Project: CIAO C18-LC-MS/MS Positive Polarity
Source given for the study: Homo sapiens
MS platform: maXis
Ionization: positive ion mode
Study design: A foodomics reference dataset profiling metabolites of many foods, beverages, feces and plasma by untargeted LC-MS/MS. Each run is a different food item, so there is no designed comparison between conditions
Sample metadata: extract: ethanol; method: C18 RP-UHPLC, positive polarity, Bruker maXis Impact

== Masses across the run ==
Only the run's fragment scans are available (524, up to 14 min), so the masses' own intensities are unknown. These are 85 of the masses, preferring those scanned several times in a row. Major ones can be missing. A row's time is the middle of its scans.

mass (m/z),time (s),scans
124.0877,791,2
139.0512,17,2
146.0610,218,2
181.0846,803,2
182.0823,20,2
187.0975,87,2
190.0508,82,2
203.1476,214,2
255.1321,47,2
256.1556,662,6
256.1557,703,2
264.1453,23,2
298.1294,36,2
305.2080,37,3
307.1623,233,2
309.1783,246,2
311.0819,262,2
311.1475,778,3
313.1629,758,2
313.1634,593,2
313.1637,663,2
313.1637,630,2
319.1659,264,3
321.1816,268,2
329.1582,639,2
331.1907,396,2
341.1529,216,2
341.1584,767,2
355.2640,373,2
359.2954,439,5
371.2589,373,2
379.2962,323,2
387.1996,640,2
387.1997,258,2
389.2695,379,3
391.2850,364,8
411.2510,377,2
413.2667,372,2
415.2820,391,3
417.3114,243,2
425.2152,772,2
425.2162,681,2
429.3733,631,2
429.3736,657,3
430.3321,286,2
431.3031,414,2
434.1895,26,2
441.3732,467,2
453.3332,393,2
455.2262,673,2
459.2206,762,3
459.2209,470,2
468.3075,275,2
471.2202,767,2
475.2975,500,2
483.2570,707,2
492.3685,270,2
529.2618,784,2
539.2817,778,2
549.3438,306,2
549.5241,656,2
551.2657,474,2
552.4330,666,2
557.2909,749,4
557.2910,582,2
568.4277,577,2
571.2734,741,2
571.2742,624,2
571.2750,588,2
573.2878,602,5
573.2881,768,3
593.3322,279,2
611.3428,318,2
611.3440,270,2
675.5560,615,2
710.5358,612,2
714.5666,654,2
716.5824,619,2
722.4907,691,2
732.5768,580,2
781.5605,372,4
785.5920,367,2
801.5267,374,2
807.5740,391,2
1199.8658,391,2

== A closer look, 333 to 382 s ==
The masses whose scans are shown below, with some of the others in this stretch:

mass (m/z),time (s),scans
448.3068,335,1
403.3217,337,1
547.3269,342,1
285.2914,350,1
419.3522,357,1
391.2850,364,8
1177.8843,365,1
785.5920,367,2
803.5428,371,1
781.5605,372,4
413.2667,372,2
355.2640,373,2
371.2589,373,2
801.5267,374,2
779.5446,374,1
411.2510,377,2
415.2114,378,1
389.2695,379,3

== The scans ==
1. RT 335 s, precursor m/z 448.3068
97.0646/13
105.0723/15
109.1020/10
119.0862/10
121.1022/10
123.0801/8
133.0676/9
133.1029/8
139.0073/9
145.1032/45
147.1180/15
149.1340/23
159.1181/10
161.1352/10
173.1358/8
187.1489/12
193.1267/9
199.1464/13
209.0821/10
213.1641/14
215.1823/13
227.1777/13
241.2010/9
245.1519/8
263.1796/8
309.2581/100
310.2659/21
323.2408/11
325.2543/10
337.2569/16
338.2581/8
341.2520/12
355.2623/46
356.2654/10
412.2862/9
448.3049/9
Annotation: Ion formula C26H42NO5+; adduct and structure open.

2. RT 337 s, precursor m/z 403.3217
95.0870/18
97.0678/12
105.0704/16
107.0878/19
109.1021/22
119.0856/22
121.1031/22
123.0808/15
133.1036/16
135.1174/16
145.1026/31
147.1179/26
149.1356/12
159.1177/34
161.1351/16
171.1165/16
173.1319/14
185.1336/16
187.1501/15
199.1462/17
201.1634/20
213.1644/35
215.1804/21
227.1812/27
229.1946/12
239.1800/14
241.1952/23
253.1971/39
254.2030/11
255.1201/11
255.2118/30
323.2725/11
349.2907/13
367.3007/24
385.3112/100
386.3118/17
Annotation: Ion formula C26H43O3+; adduct and structure open. Confidence 1.00.
Annotated peaks: 95.0870: C7H11+; 105.0704: C8H9+; 109.1021: C8H13+; 119.0856: C9H11+; 135.1174: C10H15+; 145.1026: C11H13+; 147.1179: C11H15+; 159.1177: C12H15+; 185.1336: C14H17+; 187.1501: C14H19+; 213.1644: C16H21+; 215.1804: C16H23+; 227.1812: C17H23+; 255.2118: C19H27+; 349.2907: C26H37+ (3 H2O lost); 367.3007: C26H39O+ (2 H2O lost); 385.3112: C26H41O2+ (H2O lost)

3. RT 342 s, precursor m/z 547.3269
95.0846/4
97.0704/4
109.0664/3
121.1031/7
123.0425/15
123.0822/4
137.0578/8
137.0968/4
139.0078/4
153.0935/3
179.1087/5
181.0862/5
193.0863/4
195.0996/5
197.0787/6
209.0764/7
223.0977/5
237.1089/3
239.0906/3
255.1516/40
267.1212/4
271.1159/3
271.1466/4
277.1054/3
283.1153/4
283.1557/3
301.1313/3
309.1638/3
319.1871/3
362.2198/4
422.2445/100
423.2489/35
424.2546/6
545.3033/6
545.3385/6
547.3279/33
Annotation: Ion formula probably C32H43N4O4+. A better scan would help confirm this. Confidence 0.68.
Annotated peaks: 137.0968: C9H13O+; 179.1087: C11H15O2+; 223.0977: C12H15O4+; 255.1516: C16H19N2O+; 271.1466: C16H19N2O2+; 422.2445: C25H32N3O3+; 547.3279: precursor

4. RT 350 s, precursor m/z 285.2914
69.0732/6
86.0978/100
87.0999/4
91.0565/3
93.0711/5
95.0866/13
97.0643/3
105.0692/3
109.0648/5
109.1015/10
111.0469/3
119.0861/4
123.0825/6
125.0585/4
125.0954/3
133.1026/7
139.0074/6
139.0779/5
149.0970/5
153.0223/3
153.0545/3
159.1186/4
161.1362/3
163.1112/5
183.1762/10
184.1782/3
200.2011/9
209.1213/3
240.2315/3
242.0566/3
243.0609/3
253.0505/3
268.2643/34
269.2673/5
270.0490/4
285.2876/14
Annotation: Likely formula C17H36N2O ([M+H]+, ion C17H37N2O+). Confidence 0.98.
Annotated peaks: 86.0978: C5H12N+; 93.0711: C7H9+; 95.0866: C7H11+; 109.0648: C7H9O+; 109.1015: C8H13+; 133.1026: C10H13+; 183.1762: C12H23O+; 268.2643: C17H34NO+ (NH3 lost)

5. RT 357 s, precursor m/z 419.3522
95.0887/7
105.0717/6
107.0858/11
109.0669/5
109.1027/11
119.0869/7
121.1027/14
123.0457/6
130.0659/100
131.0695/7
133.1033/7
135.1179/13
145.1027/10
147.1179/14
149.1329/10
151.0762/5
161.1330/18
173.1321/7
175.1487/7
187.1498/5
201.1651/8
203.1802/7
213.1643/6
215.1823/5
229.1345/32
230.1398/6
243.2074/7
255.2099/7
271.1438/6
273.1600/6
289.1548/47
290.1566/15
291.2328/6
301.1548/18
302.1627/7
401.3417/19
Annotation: Ion formula probably C27H47O3+. Some main peaks are unassigned, so the spectrum may be mixed.

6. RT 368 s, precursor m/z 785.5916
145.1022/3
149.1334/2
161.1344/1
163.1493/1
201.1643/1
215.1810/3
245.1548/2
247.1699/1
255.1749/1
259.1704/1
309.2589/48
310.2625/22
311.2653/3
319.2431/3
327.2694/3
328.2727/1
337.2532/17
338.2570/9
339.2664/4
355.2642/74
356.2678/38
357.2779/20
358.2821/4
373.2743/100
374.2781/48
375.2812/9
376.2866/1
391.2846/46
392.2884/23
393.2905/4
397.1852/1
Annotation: Ion formula probably C48H81O8+. Confidence 0.58.
Annotated peaks: 309.2589: C23H33+; 337.2532: C24H33O+; 355.2642: C24H35O2+; 373.2743: C24H37O3+

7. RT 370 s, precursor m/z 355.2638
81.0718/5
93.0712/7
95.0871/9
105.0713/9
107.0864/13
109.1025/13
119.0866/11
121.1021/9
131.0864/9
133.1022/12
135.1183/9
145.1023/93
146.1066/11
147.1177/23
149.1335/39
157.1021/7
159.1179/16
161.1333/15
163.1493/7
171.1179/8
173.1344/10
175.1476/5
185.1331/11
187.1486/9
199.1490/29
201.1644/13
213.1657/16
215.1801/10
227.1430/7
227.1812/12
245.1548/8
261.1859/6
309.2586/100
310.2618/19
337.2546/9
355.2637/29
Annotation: Ion formula C24H35O2+; adduct and structure open. May be an in-source fragment. Confidence 1.00.
Annotated peaks: 93.0712: C7H9+; 95.0871: C7H11+; 105.0713: C8H9+; 107.0864: C8H11+; 109.1025: C8H13+; 119.0866: C9H11+; 131.0864: C10H11+; 133.1022: C10H13+; 135.1183: C10H15+; 145.1023: C11H13+; 147.1177: C11H15+; 149.1335: C11H17+; 157.1021: C12H13+; 159.1179: C12H15+; 161.1333: C12H17+; 163.1493: C12H19+; 171.1179: C13H15+; 173.1344: C13H17+; 185.1331: C14H17+; 187.1486: C14H19+; 199.1490: C15H19+; 201.1644: C15H21+; 213.1657: C16H21+; 215.1801: C16H23+; 227.1812: C17H23+; 245.1548: C16H21O2+; 261.1859: C17H25O2+ (C7H10 lost); 309.2586: C23H33+ (CH2O2 lost); 337.2546: C24H33O+ (H2O lost); 355.2637: precursor

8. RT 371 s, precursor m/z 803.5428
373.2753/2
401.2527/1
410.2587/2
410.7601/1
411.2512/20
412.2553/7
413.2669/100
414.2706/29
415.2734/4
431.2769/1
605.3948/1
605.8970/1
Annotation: Ion formula C48H76NaO8+; adduct and structure open. Confidence 1.00.
Annotated peaks: 413.2669: C24H38NaO4+

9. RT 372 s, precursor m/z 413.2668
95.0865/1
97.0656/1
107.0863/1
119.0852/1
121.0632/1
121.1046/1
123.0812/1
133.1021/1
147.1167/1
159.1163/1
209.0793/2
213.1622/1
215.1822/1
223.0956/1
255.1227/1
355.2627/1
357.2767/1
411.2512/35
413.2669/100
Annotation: Ion formula probably C24H38NaO4+. A better scan would help confirm this.

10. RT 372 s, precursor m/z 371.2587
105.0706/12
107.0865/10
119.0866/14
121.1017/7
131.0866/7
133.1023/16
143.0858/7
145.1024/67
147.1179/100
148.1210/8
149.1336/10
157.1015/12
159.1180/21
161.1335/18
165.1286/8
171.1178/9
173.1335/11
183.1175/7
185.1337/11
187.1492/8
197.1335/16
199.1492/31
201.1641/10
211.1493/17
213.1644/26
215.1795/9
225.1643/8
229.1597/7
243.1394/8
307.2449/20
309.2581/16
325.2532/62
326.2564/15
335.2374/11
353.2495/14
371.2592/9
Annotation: Ion formula C24H35O3+; adduct and structure open. Confidence 1.00.
Annotated peaks: 105.0706: C8H9+; 107.0865: C8H11+; 119.0866: C9H11+; 131.0866: C10H11+; 133.1023: C10H13+; 143.0858: C11H11+; 145.1024: C11H13+; 147.1179: C11H15+; 149.1336: C11H17+; 157.1015: C12H13+; 159.1180: C12H15+; 161.1335: C12H17+; 165.1286: C11H17O+; 171.1178: C13H15+; 173.1335: C13H17+; 183.1175: C14H15+; 185.1337: C14H17+; 187.1492: C14H19+; 197.1335: C15H17+; 199.1492: C15H19+; 211.1493: C16H19+; 213.1644: C16H21+; 225.1643: C17H21+; 229.1597: C16H21O+; 243.1394: C16H19O2+; 307.2449: C23H31+ (CH2O2 + H2O lost); 325.2532: C23H33O+ (CH2O2 lost); 353.2495: C24H33O2+ (H2O lost); 371.2592: precursor

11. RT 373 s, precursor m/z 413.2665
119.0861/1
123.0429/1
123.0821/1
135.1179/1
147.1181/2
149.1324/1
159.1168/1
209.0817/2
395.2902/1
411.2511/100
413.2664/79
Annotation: Ion formula probably C24H38NaO4+. A better scan would help confirm this.

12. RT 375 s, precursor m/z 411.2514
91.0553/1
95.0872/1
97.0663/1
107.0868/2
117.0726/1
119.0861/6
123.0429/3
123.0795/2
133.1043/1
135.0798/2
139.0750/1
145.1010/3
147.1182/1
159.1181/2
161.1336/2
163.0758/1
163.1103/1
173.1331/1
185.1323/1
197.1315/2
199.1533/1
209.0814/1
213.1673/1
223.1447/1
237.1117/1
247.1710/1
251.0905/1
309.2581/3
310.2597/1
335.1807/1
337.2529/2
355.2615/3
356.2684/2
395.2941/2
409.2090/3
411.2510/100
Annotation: Ion formula probably C24H36NaO4+. Confidence 0.81.
Annotated peaks: 91.0553: C7H7+; 97.0663: C6H9O+; 107.0868: C8H11+; 119.0861: C9H11+; 135.0798: C7H12NaO+; 147.1182: C11H15+; 159.1181: C12H15+; 161.1336: C12H17+; 163.0758: C10H11O2+; 163.1103: C9H16NaO+; 173.1331: C13H17+; 247.1710: C16H23O2+; 337.2529: C22H34NaO+ (C2H2O3 lost); 355.2615: C22H36NaO2+ (C2O2 lost); 411.2510: precursor

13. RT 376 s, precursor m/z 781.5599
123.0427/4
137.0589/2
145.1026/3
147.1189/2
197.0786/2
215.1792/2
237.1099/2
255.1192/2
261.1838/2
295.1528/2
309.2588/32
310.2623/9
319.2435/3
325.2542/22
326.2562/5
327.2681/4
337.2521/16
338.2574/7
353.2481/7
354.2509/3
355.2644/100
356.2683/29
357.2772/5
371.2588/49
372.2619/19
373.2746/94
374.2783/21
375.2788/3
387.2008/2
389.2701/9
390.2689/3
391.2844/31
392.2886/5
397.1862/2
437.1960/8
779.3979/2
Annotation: Ion formula C48H77O8+; adduct and structure open. Confidence 0.95.
Annotated peaks: 309.2588: C23H33+; 325.2542: C23H33O+; 353.2481: C24H33O2+; 355.2644: C24H35O2+; 371.2588: C24H35O3+; 373.2746: C24H37O3+; 389.2701: C24H37O4+

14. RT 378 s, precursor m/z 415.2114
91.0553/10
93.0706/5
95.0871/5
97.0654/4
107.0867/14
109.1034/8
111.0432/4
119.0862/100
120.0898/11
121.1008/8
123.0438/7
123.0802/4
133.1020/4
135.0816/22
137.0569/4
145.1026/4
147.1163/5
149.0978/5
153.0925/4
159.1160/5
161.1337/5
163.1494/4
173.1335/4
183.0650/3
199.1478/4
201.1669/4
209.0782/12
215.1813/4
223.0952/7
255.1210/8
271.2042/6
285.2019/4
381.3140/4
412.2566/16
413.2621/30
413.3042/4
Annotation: Ion formula probably C24H31O6+. Confidence 0.80.
Annotated peaks: 91.0553: C7H7+; 93.0706: C7H9+; 95.0871: C7H11+; 97.0654: C6H9O+; 107.0867: C8H11+; 119.0862: C9H11+; 135.0816: C9H11O+; 145.1026: C11H13+; 149.0978: C10H13O+; 161.1337: C12H17+; 163.1494: C12H19+; 215.1813: C16H23+

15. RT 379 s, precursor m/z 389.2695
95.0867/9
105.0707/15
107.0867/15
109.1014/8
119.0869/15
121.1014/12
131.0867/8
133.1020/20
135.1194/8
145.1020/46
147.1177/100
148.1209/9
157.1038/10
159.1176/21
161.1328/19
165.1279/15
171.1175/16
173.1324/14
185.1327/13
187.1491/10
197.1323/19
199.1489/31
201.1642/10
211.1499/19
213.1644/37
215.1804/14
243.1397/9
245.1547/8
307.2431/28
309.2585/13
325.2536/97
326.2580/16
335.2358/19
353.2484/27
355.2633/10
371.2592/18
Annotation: Ion formula C24H37O4+; adduct and structure open. Confidence 1.00.
Annotated peaks: 95.0867: C7H11+; 105.0707: C8H9+; 107.0867: C8H11+; 109.1014: C8H13+; 119.0869: C9H11+; 131.0867: C10H11+; 133.1020: C10H13+; 145.1020: C11H13+; 147.1177: C11H15+; 159.1176: C12H15+; 161.1328: C12H17+; 165.1279: C11H17O+; 171.1175: C13H15+; 187.1491: C14H19+; 199.1489: C15H19+; 201.1642: C15H21+; 211.1499: C16H19+; 213.1644: C16H21+; 215.1804: C16H23+; 243.1397: C16H19O2+; 245.1547: C16H21O2+; 307.2431: C23H31+; 309.2585: C23H33+ (CH4O4 lost); 325.2536: C23H33O+ (CH2O2 + H2O lost); 353.2484: C24H33O2+ (2 H2O lost); 371.2592: C24H35O3+ (H2O lost)

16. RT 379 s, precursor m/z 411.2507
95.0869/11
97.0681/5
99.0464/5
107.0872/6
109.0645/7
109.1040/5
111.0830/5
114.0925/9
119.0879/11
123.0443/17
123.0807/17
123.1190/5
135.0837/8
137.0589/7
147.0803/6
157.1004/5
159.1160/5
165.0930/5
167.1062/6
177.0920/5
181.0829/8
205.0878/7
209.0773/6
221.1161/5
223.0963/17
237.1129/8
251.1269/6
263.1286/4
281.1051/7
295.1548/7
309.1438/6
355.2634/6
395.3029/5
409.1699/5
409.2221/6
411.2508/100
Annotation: Ion formula probably C24H36NaO4+. A better scan would help confirm this. Confidence 0.80.
Annotated peaks: 95.0869: C7H11+; 109.0645: C7H9O+; 165.0930: C10H13O2+; 167.1062: C8H16NaO2+; 177.0920: C11H13O2+; 205.0878: C12H13O3+; 221.1161: C11H18NaO3+; 223.0963: C10H16NaO4+; 251.1269: C12H20NaO4+; 263.1286: C15H19O4+; 355.2634: C22H36NaO2+ (C2O2 lost); 411.2508: precursor

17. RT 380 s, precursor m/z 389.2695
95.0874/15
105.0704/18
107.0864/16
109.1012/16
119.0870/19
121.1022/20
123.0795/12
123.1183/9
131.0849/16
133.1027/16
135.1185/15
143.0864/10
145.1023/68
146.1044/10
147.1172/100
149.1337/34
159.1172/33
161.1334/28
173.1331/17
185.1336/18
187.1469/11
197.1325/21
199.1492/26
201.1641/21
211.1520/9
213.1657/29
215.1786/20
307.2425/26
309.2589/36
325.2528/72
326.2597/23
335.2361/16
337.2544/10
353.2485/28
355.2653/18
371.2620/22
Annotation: [M+H]+ of C24H36O4; best candidate, uncertain: 3,12-Diketocholanic acid, CC(CCC(=O)O)C1CCC2C3CCC4CC(=O)CCC4(C)C3CC(=O)C12C. Confidence 0.66. Likely class: Steroids and steroid derivatives.
Annotated peaks: 105.0704: C8H9+; 107.0864: C8H11+; 109.1012: C8H13+; 119.0870: C9H11+; 123.1183: C9H15+; 133.1027: C10H13+; 135.1185: C10H15+; 143.0864: C11H11+; 145.1023: C11H13+; 147.1172: C11H15+; 149.1337: C11H17+; 159.1172: C12H15+; 161.1334: C12H17+; 173.1331: C13H17+; 185.1336: C14H17+; 199.1492: C15H19+; 201.1641: C15H21+; 213.1657: C16H21+; 309.2589: C23H33+ (CH4O4 lost); 353.2485: C24H33O2+ (2 H2O lost); 371.2620: C24H35O3+ (H2O lost)
Chance of each structure for C24H36O4 [M+H]+: 66% 3,12-Diketocholanic acid, CC(CCC(=O)O)C1CCC2C3CCC4CC(=O)CCC4(C)C3CC(=O)C12C; 3% 7,12-Dioxo-5beta-cholan-24-oic acid, CC(CCC(=O)O)C1CCC2C3C(=O)CC4CCCCC4(C)C3CC(=O)C12C; 31% not listed

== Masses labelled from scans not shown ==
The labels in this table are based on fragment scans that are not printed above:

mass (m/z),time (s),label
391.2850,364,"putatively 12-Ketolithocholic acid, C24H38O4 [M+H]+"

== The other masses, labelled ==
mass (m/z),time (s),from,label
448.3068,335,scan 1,probably C26H42NO5+
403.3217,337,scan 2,C26H43O3+
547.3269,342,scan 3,tentatively C32H43N4O4+
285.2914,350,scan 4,probably C17H36N2O [M+H]+
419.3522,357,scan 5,tentatively C27H47O3+ (the spectrum may be mixed)
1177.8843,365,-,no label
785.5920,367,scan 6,tentatively C48H81O8+
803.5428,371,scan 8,C48H76NaO8+
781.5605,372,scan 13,C48H77O8+
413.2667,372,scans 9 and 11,tentatively C24H38NaO4+
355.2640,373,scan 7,C24H35O2+
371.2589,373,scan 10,C24H35O3+
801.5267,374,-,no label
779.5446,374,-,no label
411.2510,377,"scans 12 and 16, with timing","probably [M+Na]+ of the molecule that gives 389.2695 (tentatively 3,12-Diketocholanic acid)"
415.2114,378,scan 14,tentatively C24H31O6+
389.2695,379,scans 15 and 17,"tentatively 3,12-Diketocholanic acid, C24H36O4 [M+H]+"

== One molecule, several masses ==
- At 379 s, 2 masses probably come from one molecule, tentatively 3,12-Diketocholanic acid (C24H36O4): 389.2695 [M+H]+ and 411.2510 [M+Na]+.